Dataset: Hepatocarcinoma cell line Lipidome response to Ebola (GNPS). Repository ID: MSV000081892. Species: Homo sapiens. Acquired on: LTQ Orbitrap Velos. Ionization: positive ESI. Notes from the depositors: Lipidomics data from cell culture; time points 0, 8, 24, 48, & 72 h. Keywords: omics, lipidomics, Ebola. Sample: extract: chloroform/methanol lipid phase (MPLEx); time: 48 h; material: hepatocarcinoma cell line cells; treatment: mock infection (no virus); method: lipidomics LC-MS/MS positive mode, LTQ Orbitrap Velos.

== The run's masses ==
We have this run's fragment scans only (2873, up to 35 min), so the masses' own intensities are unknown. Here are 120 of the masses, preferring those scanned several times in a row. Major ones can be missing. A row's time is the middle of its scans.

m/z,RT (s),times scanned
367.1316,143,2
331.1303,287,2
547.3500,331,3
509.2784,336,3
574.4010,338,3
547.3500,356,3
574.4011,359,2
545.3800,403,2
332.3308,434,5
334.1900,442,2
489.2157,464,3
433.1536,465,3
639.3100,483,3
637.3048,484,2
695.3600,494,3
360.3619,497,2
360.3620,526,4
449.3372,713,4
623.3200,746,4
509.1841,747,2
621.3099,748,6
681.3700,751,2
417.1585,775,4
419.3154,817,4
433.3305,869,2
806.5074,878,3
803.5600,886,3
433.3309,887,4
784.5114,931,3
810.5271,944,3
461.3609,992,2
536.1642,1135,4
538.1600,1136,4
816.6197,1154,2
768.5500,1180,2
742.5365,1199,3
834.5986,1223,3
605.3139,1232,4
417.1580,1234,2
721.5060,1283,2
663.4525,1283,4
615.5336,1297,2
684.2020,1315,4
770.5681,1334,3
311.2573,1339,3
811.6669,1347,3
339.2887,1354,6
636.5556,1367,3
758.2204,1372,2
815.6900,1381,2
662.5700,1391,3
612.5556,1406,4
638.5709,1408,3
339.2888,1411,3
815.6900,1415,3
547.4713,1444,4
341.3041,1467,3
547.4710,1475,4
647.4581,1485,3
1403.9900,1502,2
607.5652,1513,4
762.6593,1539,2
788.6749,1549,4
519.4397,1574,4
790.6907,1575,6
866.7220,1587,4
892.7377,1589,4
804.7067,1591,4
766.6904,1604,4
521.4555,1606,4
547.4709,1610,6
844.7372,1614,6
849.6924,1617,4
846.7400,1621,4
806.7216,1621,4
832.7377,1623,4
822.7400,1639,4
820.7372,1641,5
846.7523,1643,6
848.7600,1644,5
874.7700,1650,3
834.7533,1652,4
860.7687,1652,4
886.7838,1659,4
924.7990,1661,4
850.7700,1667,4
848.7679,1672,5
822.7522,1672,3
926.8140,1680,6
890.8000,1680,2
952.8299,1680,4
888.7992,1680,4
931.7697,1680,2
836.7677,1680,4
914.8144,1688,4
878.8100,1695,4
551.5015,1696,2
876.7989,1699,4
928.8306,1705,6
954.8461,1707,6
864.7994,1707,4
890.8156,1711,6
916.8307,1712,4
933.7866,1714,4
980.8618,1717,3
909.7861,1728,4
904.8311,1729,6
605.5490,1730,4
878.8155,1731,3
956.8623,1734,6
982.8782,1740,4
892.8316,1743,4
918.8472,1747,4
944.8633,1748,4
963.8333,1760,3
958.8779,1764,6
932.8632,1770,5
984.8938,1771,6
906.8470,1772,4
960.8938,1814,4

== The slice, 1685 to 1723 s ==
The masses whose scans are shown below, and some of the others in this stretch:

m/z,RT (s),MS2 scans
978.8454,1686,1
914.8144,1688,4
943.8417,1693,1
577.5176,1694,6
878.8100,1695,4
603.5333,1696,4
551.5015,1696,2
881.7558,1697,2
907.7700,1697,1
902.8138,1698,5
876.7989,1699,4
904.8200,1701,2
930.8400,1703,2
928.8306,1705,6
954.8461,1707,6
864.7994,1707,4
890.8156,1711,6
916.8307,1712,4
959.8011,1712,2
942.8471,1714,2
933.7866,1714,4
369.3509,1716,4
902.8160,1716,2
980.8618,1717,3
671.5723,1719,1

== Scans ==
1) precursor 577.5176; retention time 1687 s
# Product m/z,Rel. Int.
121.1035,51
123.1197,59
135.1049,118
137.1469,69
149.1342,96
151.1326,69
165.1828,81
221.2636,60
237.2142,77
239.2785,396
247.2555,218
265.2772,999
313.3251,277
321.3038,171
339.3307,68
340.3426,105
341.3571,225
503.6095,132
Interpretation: Tentative composition C37H69O4+. Some main peaks are unassigned, so the spectrum may be mixed.

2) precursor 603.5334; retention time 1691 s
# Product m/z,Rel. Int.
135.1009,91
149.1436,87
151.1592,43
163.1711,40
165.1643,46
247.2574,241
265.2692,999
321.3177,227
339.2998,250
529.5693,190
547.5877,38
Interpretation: Tentative composition C39H71O4+. Some main peaks are unassigned, so the spectrum may be mixed.

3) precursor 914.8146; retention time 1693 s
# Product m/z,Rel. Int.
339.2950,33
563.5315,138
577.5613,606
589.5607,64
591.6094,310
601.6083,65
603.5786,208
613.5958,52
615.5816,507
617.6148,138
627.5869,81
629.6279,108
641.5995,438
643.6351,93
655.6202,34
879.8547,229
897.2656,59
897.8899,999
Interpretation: Tentative composition C58H108NO6+.

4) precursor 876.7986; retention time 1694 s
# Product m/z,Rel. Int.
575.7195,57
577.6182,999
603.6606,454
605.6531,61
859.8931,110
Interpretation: Composition C55H106NO6+; not identified further. A better scan would help confirm this.

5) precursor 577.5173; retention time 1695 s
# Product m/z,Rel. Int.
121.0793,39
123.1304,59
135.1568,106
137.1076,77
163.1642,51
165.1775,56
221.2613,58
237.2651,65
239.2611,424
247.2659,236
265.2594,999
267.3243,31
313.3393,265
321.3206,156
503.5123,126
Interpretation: Tentative composition C37H69O4+. A better scan would help confirm this. Some main peaks are unassigned, so the spectrum may be mixed.

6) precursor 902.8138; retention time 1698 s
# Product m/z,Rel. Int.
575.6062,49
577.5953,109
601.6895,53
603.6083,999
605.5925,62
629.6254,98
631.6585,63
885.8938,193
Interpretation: Ion C57H108NO6+, likely [M+NH4]+ of C57H104O6; structure open. A better scan would help confirm this. Estimated probability 0.76.
Peaks:
603.6083 C41H79O2+
629.6254 C43H81O2+

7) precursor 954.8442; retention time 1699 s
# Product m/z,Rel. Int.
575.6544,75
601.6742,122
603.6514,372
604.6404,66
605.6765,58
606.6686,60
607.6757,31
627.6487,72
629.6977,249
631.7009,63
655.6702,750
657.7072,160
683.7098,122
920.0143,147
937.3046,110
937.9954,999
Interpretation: Composition C61H112NO6+; not identified further. A better scan would help confirm this.

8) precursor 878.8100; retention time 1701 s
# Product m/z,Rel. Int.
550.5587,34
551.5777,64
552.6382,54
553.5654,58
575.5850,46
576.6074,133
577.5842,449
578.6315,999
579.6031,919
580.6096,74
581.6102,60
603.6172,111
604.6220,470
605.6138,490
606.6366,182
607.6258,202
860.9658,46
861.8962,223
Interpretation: Tentative composition C55H106NO6+. The selected precursor is its M+2 isotope peak.

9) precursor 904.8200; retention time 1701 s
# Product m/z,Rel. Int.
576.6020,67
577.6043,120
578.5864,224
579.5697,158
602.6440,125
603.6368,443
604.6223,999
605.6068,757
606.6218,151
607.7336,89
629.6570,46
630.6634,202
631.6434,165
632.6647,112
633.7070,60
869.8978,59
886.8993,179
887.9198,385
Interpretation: Tentative composition C57H108NO6+. The selected precursor is its M+2 isotope peak.

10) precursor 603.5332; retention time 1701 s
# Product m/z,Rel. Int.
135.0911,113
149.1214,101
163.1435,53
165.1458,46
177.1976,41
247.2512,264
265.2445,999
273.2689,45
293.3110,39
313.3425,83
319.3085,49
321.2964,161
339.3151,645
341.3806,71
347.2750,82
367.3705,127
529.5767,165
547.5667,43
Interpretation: Tentative composition C39H71O4+. Some main peaks are unassigned, so the spectrum may be mixed.

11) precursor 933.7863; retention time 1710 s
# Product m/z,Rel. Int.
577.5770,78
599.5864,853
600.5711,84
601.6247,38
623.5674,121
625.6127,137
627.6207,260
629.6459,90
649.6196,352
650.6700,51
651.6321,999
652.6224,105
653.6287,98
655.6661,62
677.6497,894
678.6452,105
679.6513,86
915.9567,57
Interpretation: Tentative composition C59H106NaO6+. A better scan would help confirm this.

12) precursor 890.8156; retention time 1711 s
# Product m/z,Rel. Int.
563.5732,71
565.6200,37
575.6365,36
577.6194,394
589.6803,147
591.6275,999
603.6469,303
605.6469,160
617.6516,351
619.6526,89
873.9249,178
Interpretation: Composition C56H108NO6+; not identified further. A better scan would help confirm this.

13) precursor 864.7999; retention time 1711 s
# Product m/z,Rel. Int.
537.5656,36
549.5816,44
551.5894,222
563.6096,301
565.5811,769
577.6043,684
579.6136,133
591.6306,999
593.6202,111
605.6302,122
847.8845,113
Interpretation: Composition C54H106NO6+; not identified further. A better scan would help confirm this. Estimated probability 0.98.

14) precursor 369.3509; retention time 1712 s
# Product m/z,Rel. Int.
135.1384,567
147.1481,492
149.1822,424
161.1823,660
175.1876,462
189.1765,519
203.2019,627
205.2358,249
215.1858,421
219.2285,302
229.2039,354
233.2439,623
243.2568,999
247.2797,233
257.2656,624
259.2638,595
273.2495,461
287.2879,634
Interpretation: Composition C27H45+; not identified further. A better scan would help confirm this. Some main peaks are unassigned, so the spectrum may be mixed.

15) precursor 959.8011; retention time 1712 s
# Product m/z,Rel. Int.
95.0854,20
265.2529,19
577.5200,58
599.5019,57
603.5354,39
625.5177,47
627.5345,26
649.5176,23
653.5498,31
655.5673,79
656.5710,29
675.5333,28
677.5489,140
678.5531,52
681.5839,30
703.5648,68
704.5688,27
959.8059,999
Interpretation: Tentative composition C61H108NaO6+.
Peaks:
95.0854 C7H11+
265.2529 C18H33O+
577.5200 C37H69O4+
603.5354 C39H71O4+
655.5673 C43H75O4+
675.5333 C43H72NaO4+
681.5839 C45H77O4+
703.5648 C45H76NaO4+
959.8059 C61H108NaO6+ precursor

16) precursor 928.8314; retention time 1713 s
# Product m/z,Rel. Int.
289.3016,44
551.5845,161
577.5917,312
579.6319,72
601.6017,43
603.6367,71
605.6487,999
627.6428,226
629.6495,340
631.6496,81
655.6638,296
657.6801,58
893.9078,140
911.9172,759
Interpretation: Tentative composition C59H110NO6+. Estimated probability 0.83.
Peaks:
577.5917 C39H77O2+
627.6428 C44H83O+
655.6638 C45H85NO+•

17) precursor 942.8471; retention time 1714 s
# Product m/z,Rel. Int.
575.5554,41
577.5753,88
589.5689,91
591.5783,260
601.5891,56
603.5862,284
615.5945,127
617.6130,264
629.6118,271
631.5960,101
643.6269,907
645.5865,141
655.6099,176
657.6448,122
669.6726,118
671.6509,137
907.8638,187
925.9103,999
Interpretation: Tentative composition C60H112NO6+.

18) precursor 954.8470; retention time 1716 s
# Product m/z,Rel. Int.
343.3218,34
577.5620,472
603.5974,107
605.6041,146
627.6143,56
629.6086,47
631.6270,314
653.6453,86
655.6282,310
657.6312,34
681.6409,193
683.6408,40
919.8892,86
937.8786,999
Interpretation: Tentative composition C61H112NO6+. A better scan would help confirm this.

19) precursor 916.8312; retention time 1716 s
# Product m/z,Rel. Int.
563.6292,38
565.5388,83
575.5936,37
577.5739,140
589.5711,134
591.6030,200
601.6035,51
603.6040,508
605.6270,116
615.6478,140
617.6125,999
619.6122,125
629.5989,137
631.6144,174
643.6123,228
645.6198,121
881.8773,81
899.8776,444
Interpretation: Tentative composition C58H110NO6+.

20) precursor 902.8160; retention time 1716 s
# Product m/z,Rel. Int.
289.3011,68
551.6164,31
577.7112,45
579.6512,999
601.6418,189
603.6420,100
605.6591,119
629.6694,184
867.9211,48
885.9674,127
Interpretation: Composition C57H108NO6+; not identified further. A better scan would help confirm this.

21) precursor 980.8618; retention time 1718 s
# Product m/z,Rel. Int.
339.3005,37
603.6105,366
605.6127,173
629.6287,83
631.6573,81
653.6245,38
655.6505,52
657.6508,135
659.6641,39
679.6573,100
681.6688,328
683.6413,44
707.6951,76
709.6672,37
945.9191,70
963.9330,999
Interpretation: Tentative composition C63H114NO6+. A better scan would help confirm this.

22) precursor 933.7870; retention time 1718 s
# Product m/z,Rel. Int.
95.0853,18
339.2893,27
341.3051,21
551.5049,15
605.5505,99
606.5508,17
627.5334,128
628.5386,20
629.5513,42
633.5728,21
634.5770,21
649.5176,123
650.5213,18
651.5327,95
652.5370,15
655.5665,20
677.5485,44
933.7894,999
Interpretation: Tentative composition C59H106NaO6+.
Peaks:
95.0853 C7H11+
339.2893 C21H39O3+
341.3051 C21H41O3+
551.5049 C35H67O4+
605.5505 C39H73O4+
629.5513 C41H73O4+
649.5176 C41H70NaO4+
655.5665 C43H75O4+
677.5485 C43H74NaO4+
933.7894 C59H106NaO6+ precursor

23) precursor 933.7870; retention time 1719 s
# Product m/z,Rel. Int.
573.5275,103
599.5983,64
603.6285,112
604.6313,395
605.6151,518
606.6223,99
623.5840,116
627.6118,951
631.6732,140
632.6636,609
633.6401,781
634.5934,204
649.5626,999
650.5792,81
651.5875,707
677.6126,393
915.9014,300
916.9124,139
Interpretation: Tentative composition C59H106NaO6+. A better scan would help confirm this.

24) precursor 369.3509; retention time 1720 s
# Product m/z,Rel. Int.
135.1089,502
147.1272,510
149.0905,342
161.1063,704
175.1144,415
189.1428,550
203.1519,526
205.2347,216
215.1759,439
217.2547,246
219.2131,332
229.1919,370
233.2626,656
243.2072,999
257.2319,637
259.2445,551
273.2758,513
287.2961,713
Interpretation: Tentative composition C27H45+. A better scan would help confirm this. Some main peaks are unassigned, so the spectrum may be mixed.

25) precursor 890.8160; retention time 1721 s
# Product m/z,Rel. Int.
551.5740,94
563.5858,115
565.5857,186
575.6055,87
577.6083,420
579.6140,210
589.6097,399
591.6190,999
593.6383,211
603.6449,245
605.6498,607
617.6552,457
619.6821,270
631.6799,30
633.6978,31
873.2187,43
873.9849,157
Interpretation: Tentative composition C56H108NO6+.

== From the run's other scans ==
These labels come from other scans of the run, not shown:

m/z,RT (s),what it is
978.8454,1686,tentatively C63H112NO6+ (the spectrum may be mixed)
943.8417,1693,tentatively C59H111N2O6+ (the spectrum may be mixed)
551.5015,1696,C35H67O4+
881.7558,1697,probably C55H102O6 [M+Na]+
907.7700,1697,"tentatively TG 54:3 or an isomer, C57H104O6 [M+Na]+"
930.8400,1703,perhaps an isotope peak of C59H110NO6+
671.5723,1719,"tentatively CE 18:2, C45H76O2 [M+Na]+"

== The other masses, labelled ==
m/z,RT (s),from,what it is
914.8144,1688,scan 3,tentatively C58H108NO6+
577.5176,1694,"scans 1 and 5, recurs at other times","tentatively C37H69O4+ (the spectrum may be mixed) (perhaps background, or a peak's tail)"
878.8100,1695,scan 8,perhaps an isotope peak of C55H106NO6+
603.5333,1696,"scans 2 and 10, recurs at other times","tentatively C39H71O4+ (the spectrum may be mixed) (perhaps background, or a peak's tail)"
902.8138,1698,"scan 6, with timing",probably [M+NH4]+ of the molecule that gives 907.7700 (tentatively TG 54:3 or an isomer)
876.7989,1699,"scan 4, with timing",probably [M+NH4]+ of the molecule that gives 881.7558 (C55H102O6)
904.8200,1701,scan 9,perhaps an isotope peak of C57H108NO6+
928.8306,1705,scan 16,tentatively C59H110NO6+
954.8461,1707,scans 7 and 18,probably C61H112NO6+
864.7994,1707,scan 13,probably C54H106NO6+
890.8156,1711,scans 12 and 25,probably C56H108NO6+
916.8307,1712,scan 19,tentatively C58H110NO6+
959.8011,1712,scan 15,tentatively C61H108NaO6+
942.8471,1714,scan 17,tentatively C60H112NO6+
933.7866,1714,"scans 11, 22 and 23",tentatively C59H106NaO6+
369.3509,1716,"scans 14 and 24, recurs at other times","probably C27H45+ (the spectrum may be mixed) (perhaps background, or a peak's tail)"
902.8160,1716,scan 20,probably C57H108NO6+
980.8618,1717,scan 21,tentatively C63H114NO6+

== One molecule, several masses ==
- At 1697 s, 2 masses probably come from one molecule, C55H102O6: 881.7558 [M+Na]+ and 876.7989 [M+NH4]+.
- At 1697 s, 2 masses probably come from one molecule, tentatively TG 54:3 or an isomer (C57H104O6): 907.7700 [M+Na]+ and 902.8138 [M+NH4]+.